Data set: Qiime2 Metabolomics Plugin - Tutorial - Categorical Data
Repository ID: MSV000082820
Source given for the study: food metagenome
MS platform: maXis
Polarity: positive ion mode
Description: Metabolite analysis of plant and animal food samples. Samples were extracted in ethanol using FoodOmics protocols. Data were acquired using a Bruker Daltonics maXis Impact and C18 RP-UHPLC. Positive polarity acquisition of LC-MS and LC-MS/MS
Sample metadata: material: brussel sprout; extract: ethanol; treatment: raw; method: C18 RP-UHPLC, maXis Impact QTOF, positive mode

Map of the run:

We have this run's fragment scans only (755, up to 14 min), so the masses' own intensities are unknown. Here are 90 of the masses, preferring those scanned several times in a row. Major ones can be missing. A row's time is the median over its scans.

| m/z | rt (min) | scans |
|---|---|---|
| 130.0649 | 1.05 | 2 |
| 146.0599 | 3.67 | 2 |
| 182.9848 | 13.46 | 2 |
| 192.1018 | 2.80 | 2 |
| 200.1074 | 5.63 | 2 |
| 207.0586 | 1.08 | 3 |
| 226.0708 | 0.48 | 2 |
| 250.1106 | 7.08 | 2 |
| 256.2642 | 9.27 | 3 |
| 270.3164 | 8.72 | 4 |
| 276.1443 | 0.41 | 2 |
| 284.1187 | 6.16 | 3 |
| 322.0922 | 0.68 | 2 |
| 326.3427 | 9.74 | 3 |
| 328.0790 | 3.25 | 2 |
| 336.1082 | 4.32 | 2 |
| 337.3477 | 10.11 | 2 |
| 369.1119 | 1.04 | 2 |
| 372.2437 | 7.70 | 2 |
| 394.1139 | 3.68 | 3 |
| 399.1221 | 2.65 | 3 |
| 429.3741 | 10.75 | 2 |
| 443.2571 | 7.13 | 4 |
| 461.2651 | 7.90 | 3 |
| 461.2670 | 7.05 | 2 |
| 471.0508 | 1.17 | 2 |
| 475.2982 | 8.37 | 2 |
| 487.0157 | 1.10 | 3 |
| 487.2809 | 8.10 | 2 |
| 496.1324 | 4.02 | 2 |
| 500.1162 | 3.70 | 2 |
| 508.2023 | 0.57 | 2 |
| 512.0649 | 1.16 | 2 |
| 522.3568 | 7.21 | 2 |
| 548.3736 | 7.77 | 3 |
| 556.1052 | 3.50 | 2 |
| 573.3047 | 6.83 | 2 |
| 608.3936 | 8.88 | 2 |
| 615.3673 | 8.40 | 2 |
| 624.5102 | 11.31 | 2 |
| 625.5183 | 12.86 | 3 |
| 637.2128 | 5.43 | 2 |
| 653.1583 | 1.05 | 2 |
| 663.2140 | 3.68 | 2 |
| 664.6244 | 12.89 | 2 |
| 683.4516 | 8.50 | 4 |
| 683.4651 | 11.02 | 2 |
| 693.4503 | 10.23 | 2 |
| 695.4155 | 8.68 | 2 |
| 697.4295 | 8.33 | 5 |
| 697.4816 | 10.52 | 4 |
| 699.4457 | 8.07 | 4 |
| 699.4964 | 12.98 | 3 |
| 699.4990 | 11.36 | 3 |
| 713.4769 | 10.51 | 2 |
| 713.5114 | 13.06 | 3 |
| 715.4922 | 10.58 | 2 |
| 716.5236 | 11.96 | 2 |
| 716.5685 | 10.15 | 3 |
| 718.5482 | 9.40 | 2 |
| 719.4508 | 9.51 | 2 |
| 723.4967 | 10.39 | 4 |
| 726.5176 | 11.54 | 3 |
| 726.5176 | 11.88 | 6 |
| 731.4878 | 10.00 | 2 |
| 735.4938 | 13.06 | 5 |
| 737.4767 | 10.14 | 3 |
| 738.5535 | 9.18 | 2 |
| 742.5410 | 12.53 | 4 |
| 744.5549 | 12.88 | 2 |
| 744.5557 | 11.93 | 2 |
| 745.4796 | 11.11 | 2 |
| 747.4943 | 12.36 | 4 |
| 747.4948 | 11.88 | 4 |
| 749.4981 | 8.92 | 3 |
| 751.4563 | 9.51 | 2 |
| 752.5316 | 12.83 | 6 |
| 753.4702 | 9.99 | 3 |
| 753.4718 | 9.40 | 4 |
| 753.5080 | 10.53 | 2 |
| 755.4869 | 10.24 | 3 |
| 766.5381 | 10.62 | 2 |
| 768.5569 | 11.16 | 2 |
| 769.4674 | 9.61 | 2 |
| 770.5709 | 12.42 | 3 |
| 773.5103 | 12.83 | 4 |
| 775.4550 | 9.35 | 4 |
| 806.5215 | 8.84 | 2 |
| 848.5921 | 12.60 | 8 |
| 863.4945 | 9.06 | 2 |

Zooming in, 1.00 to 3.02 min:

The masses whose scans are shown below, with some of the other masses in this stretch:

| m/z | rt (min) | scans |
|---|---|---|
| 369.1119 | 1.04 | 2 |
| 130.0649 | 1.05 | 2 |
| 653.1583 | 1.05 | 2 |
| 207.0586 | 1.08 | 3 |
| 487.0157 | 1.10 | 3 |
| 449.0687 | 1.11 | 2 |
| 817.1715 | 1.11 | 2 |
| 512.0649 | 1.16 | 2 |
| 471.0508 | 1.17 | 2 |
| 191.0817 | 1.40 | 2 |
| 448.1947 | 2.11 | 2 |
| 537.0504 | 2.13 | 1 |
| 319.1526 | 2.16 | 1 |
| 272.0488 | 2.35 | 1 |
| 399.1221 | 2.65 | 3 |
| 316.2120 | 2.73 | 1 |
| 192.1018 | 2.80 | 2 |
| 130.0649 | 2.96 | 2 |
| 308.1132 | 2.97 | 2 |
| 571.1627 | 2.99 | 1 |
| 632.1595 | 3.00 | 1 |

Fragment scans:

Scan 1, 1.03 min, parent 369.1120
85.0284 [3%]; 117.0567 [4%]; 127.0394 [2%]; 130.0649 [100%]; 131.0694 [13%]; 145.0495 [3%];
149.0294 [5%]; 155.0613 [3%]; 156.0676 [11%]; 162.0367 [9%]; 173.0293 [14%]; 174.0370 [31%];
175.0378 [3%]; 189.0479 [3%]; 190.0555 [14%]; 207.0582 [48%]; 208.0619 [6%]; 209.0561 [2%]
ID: Likely 3-Indolylmethyldesulfoglucosinolate, OCC1OC(SC(Cc2c[nH]c3ccccc23)=NO)C(O)C(O)C1O (C16H20N2O6S, [M+H]+).
Fragment ions: 130.0649 = C9H8N+ indolylmethyl (quinolinium) | 156.0676 = C10H8N2+• | 162.0367 = C9H8NS+ | 173.0293 = C10H7NS+• | 174.0370 = C10H8NS+ | 190.0555 = C10H10N2S+• | 207.0582 = C10H11N2OS+ (piece *SC(Cc1c[nH]c2ccccc12)=NO)
Possible structures for C16H20N2O6S [M+H]+ (probability): 3-Indolylmethyldesulfoglucosinolate, OCC1OC(SC(Cc2c[nH]c3ccccc23)=NO)C(O)C(O)C1O: 0.76 | other: 0.24

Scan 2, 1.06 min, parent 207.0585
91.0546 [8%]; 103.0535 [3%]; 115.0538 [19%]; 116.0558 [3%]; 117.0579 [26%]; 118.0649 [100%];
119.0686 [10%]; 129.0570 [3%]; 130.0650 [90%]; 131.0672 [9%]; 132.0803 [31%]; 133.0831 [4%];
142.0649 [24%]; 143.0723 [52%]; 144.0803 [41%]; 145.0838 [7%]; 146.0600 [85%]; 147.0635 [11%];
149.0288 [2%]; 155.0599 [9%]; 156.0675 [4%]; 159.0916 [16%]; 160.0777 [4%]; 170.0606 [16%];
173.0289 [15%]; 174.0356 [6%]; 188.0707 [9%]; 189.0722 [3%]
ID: Composition C10H11N2OS+; not identified further.
Fragment ions: 91.0546 = C7H7+ | 115.0538 = C9H7+ (loss of CH4N2OS) | 117.0579 = C8H7N+• | 118.0649 = C8H8N+ (loss of C2H3NOS) | 130.0650 = C9H8N+ (loss of CH3NOS) | 132.0803 = C9H10N+ (loss of CHNOS) | 142.0649 = C10H8N+ (loss of H3NOS) | 143.0723 = C10H9N+• | 144.0803 = C10H10N+ (loss of HNOS) | 146.0600 = C9H8NO+ (loss of CH3NS) | 155.0599 = C10H7N2+ | 159.0916 = C10H11N2+ (loss of OS) | 173.0289 = C10H7NS+•

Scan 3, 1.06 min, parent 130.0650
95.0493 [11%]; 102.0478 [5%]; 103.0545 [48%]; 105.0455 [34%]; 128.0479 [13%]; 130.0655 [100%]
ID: Tentative composition C9H8N+. May be an in-source fragment.

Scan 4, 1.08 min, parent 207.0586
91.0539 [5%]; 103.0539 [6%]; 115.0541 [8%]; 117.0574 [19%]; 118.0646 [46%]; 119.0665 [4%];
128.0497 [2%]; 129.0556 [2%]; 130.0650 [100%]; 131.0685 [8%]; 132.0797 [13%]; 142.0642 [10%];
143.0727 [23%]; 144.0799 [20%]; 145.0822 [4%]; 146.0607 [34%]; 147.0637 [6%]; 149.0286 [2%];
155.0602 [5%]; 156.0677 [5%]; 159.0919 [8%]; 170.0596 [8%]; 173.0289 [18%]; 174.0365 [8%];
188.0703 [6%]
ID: Composition C10H11N2OS+; not identified further.
Fragment ions: 91.0539 = C7H7+ | 103.0539 = C8H7+ | 115.0541 = C9H7+ (loss of CH4N2OS) | 117.0574 = C8H7N+• | 118.0646 = C8H8N+ (loss of C2H3NOS) | 130.0650 = C9H8N+ (loss of CH3NOS) | 132.0797 = C9H10N+ (loss of CHNOS) | 142.0642 = C10H8N+ (loss of H3NOS) | 143.0727 = C10H9N+• | 144.0799 = C10H10N+ (loss of HNOS) | 146.0607 = C9H8NO+ (loss of CH3NS) | 155.0602 = C10H7N2+ | 159.0919 = C10H11N2+ (loss of OS) | 173.0289 = C10H7NS+•

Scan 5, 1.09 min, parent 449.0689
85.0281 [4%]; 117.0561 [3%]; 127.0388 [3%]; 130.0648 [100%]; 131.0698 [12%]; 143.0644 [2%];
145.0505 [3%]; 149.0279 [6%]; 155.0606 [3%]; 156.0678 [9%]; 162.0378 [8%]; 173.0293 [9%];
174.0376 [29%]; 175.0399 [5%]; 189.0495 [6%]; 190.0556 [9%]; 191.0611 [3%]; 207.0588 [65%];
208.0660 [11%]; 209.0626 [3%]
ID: [M+H]+, C16H20N2O9S2, O=S(=O)(O)ON=C(Cc1c[nH]c2ccccc12)SC1OC(CO)C(O)C(O)C1O, Indolylmethyl glucosinolate [level 2]. Class: Organooxygen compounds.
Fragment ions: 85.0281 = C4H5O2+ | 127.0388 = C6H7O3+ | 130.0648 = C9H8N+ indolylmethyl (quinolinium) | 145.0505 = C6H9O4+ | 155.0606 = C10H7N2+ | 162.0378 = C9H8NS+ | 174.0376 = C10H8NS+ | 207.0588 = C10H11N2OS+

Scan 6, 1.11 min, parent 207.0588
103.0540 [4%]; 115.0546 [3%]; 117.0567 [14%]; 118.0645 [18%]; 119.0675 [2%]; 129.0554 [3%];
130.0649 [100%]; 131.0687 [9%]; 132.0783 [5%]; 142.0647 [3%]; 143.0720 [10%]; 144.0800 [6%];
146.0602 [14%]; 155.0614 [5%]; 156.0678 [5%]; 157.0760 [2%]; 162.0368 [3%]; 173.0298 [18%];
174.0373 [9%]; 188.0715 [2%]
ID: Composition C10H11N2OS+; not identified further.
Fragment ions: 103.0540 = C8H7+ | 117.0567 = C8H7N+• | 118.0645 = C8H8N+ (loss of C2H3NOS) | 130.0649 = C9H8N+ (loss of CH3NOS) | 144.0800 = C10H10N+ (loss of HNOS) | 146.0602 = C9H8NO+ (loss of CH3NS) | 155.0614 = C10H7N2+ | 173.0298 = C10H7NS+•

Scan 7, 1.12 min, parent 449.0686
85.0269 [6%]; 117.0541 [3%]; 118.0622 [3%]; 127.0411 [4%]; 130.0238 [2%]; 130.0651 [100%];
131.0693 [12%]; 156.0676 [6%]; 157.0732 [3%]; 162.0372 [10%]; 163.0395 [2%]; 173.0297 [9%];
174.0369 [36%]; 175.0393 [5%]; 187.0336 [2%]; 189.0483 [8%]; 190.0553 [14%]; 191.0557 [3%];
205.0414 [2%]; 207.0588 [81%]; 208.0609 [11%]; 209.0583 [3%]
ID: [M+H]+, C16H20N2O9S2, O=S(=O)(O)ON=C(Cc1c[nH]c2ccccc12)SC1OC(CO)C(O)C(O)C1O, Indolylmethyl glucosinolate [level 2]. Class: Organooxygen compounds.
Fragment ions: 117.0541 = C5H9O3+ | 130.0651 = C9H8N+ indolylmethyl (quinolinium) | 162.0372 = C9H8NS+ | 174.0369 = C10H8NS+ | 189.0483 = C10H9N2S+ | 190.0553 = C10H10N2S+• | 207.0588 = C10H11N2OS+

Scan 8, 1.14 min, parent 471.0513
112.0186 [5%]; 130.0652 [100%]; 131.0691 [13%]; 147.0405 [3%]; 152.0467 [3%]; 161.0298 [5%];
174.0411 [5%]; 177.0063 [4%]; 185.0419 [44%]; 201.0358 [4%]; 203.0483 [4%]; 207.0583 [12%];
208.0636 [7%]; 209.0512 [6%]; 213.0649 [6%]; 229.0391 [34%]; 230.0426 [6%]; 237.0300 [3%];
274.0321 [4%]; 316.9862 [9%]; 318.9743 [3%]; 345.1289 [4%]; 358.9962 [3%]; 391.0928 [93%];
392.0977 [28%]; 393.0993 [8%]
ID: Elutes with scan 5, and the two masses fit one molecule, C16H20N2O9S2, as [M+H]+ there and [M+Na]+ here. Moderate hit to Indolylmethyl glucosinolate, O=S(=O)(O)ON=C(Cc1c[nH]c2ccccc12)SC1OC(CO)C(O)C(O)C1O; C16H20N2O9S2 as [M+Na]+. The formula is firmer than the structure. Belongs to Organic oxygen compounds / Organooxygen compounds.
Fragment ions: 130.0652 = C9H8N+ | 152.0467 = C9H7NNa+ | 391.0928 = C16H20N2NaO6S+ (loss of SO3)

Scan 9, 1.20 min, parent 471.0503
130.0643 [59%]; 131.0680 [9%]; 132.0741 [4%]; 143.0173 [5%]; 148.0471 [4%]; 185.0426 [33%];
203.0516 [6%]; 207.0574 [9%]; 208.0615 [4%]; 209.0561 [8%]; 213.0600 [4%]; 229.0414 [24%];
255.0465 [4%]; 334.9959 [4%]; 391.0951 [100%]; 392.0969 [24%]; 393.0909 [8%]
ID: Elutes with scan 5, and together they fit one molecule, C16H20N2O9S2, as [M+H]+ there and [M+Na]+ here. Formula C16H20N2O9S2, ion [M+Na]+. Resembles Indolylmethyl glucosinolate (O=S(=O)(O)ON=C(Cc1c[nH]c2ccccc12)SC1OC(CO)C(O)C(O)C1O) but not peak for peak; possibly an isomer. Compound class: Organic oxygen compounds / Organooxygen compounds.
Fragment ions: 130.0643 = C9H8N+ | 391.0951 = C16H20N2NaO6S+ (loss of SO3)

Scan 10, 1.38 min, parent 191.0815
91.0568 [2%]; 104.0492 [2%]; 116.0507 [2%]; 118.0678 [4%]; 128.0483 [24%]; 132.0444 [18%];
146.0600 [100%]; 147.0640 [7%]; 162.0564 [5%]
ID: Ion C10H11N2O2+, likely [M+H]+ of C10H10N2O2; structure open.
Fragment ions: 128.0483 = C9H6N+ (loss of CH5NO2) | 132.0444 = C8H6NO+ (loss of C2H5NO) | 146.0600 = C9H8NO+ (loss of CH3NO)

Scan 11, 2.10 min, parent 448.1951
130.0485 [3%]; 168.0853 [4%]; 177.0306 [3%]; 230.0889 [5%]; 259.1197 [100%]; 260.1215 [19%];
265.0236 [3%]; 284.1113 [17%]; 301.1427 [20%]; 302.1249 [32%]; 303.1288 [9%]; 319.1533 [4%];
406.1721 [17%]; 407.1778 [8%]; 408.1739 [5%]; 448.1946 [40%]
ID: Tentatively NC1=NC2NCC(CNc3ccc(C(=O)NC(CCC(=O)O)C(=O)O)cc3)NC2C(=O)N1 (C19H25N7O6, [M+H]+). Class: Carboxylic acids and derivatives.
Fragment ions: 230.0889 = C7H12N5O4+ | 259.1197 = C13H15N4O2+ | 302.1249 = C14H16N5O3+ | 406.1721 = C18H24N5O6+ (loss of CH2N2) | 448.1946 = C19H26N7O6+ (precursor)
Possible structures for C19H25N7O6 [M+H]+ (probability): NC1=NC2NCC(CNc3ccc(C(=O)NC(CCC(=O)O)C(=O)O)cc3)NC2C(=O)N1: 0.57 | other: 0.43

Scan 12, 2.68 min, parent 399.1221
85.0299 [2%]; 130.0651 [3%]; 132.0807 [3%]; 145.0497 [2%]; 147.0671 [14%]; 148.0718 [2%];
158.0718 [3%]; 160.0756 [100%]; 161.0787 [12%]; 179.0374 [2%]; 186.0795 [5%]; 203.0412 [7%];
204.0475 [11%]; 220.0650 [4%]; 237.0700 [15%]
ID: Ion C17H23N2O7S+, likely [M+H]+ of C17H22N2O7S; structure open.
Fragment ions: 147.0671 = C9H9NO+• | 160.0756 = C10H10NO+ | 204.0475 = C11H10NOS+ | 220.0650 = C8H14NO4S+ | 237.0700 = C11H13N2O2S+
Possible structures for C17H22N2O7S [M+H]+ (probability): COc1cccc2[nH]cc(CC(=NO)SC3OC(CO)C(O)C(O)C3O)c12: 0.49 | other: 0.51

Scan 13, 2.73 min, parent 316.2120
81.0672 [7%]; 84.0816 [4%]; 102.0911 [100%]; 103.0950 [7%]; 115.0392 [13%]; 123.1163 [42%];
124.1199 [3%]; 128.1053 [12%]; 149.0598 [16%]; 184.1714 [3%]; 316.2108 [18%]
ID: Ion C16H30NO5+, likely [M+H]+ of C16H29NO5; structure open. Class: Fatty Acyls.
Fragment ions: 102.0911 = C5H12NO+ | 115.0392 = C5H7O3+ | 123.1163 = C9H15+ | 149.0598 = C9H9O2+ | 316.2108 = C16H30NO5+ (precursor)
Possible structures for C16H29NO5 [M+H]+ (probability): COC(=O)CCC(=O)OCCN1C(C)(C)CC(O)CC1(C)C: 0.11 | CC1(C)CC(OC(=O)CCCC(=O)O)CC(C)(C)N1CCO (in silico): 0.03 | COC(=O)CCC(=O)OC1CC(C)(C)N(CCO)C(C)(C)C1 (in silico): 0.03 | other: 0.83

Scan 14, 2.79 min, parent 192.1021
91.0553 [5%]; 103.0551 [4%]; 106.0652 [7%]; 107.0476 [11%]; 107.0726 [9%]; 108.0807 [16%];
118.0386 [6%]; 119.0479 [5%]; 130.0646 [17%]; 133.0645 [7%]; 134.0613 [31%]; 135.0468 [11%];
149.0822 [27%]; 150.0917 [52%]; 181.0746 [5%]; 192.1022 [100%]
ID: Composition C11H14NO2+; not identified further. Class: Pyridines and derivatives.
Fragment ions: 91.0553 = C7H7+ | 103.0551 = C8H7+ (loss of C3H7NO2) | 106.0652 = C7H8N+ (loss of C4H6O2) | 107.0726 = C7H9N+• | 108.0807 = C7H10N+ (loss of C4H4O2) | 119.0479 = C8H7O+ (loss of C3H7NO) | 130.0646 = C9H8N+ (loss of C2H6O2) | 133.0645 = C9H9O+ (loss of C2H5NO) | 149.0822 = C9H11NO+• | 150.0917 = C9H12NO+ (loss of C2H2O) | 192.1022 = C11H14NO2+ (precursor)

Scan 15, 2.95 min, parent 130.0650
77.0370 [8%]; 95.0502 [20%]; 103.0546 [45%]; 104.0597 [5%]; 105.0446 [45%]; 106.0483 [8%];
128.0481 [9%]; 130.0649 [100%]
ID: Tentative composition C9H8N+. The call may need more than this one scan.

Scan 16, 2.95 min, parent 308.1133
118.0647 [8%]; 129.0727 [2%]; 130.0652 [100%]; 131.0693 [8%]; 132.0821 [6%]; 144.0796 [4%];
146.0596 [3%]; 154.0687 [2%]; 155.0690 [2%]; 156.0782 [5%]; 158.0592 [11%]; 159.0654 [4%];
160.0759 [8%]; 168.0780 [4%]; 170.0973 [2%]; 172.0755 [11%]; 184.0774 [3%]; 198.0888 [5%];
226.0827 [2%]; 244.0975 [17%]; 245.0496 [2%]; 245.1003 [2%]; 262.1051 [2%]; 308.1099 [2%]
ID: Ion C15H18NO6+, likely [M+H]+ of C15H17NO6; structure open.
Fragment ions: 118.0647 = C8H8N+ | 130.0652 = C9H8N+ | 158.0592 = C10H8NO+ | 160.0759 = C10H10NO+ | 172.0755 = C11H10NO+ | 244.0975 = C14H14NO3+ (loss of CH2O2 + H2O) | 308.1099 = C15H18NO6+ (precursor)

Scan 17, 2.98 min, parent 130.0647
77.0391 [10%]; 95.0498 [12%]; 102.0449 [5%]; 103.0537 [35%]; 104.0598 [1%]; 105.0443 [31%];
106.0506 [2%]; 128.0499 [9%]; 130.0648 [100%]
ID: Level 2: Quinoline | C9H7N | [M+H]+ | c1ccc2ncccc2c1 The isomer Isoquinoline (c1ccc2cnccc2c1) fits about as well. Belongs to Quinolines and derivatives.
Fragment ions: 77.0391 = C6H5+ (loss of C3H3N) | 103.0537 = C8H7+ (loss of HCN) | 130.0648 = C9H8N+ (precursor)

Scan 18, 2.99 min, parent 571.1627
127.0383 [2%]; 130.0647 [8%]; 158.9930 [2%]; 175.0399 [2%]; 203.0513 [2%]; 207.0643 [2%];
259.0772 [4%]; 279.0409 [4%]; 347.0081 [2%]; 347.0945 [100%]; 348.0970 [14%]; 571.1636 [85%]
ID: Ion C23H32NaO15+, likely [M+Na]+ of C23H32O15; structure open.
Possible structures for C23H32O15 [M+Na]+ (probability): COc1cc(C=CC(=O)OC2OC(COC3OC(CO)C(O)C(O)C3O)C(O)C(O)C2O)cc(OC)c1O (in silico): 0.13 | COc1cc(OC2OC(COC3OC(CO)C(O)C(O)C3O)C(O)C(O)C2O)c2c(c1C)OC(OC)C2=O: 0.06 | COc1cc(C=CC(=O)O)cc(OC)c1OC1OC(COC2OC(CO)C(O)C(O)C2O)C(O)C(O)C1O (in silico): 0.04 | other: 0.77

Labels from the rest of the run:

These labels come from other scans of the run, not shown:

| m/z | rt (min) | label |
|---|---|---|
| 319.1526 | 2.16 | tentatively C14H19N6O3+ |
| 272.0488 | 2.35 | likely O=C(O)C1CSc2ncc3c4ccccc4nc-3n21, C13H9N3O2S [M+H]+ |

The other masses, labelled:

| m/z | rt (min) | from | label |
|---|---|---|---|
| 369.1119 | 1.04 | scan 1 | likely 3-Indolylmethyldesulfoglucosinolate, C16H20N2O6S [M+H]+ |
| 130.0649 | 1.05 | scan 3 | tentatively C9H8N+ |
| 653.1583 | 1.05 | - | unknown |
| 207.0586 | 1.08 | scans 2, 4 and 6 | C10H11N2OS+ |
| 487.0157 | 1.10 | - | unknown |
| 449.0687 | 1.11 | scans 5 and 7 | putatively Indolylmethyl glucosinolate, C16H20N2O9S2 [M+H]+ |
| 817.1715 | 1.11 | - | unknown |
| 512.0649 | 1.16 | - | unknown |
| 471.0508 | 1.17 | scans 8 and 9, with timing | probably [M+Na]+ of the molecule that gives 449.0687 (putatively Indolylmethyl glucosinolate) |
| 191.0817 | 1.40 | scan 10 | probably C10H10N2O2 [M+H]+ |
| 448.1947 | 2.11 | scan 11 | tentatively NC1=NC2NCC(CNc3ccc(C(=O)NC(CCC(=O)O)C(=O)O)cc3)NC2C(=O)N1, C19H25N7O6 [M+H]+ |
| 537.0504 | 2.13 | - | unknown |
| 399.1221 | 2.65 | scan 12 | probably C17H22N2O7S [M+H]+ |
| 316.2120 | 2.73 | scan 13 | probably C16H29NO5 [M+H]+ |
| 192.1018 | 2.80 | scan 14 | C11H14NO2+ |
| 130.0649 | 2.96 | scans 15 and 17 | putatively Quinoline or an isomer, C9H7N [M+H]+ |
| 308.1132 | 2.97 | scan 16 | probably C15H17NO6 [M+H]+ |
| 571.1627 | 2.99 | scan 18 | probably C23H32O15 [M+Na]+ |
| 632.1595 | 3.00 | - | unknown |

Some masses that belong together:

- At 1.11 min, 2 masses probably come from one molecule, putatively Indolylmethyl glucosinolate (C16H20N2O9S2): 449.0687 [M+H]+ and 471.0508 [M+Na]+.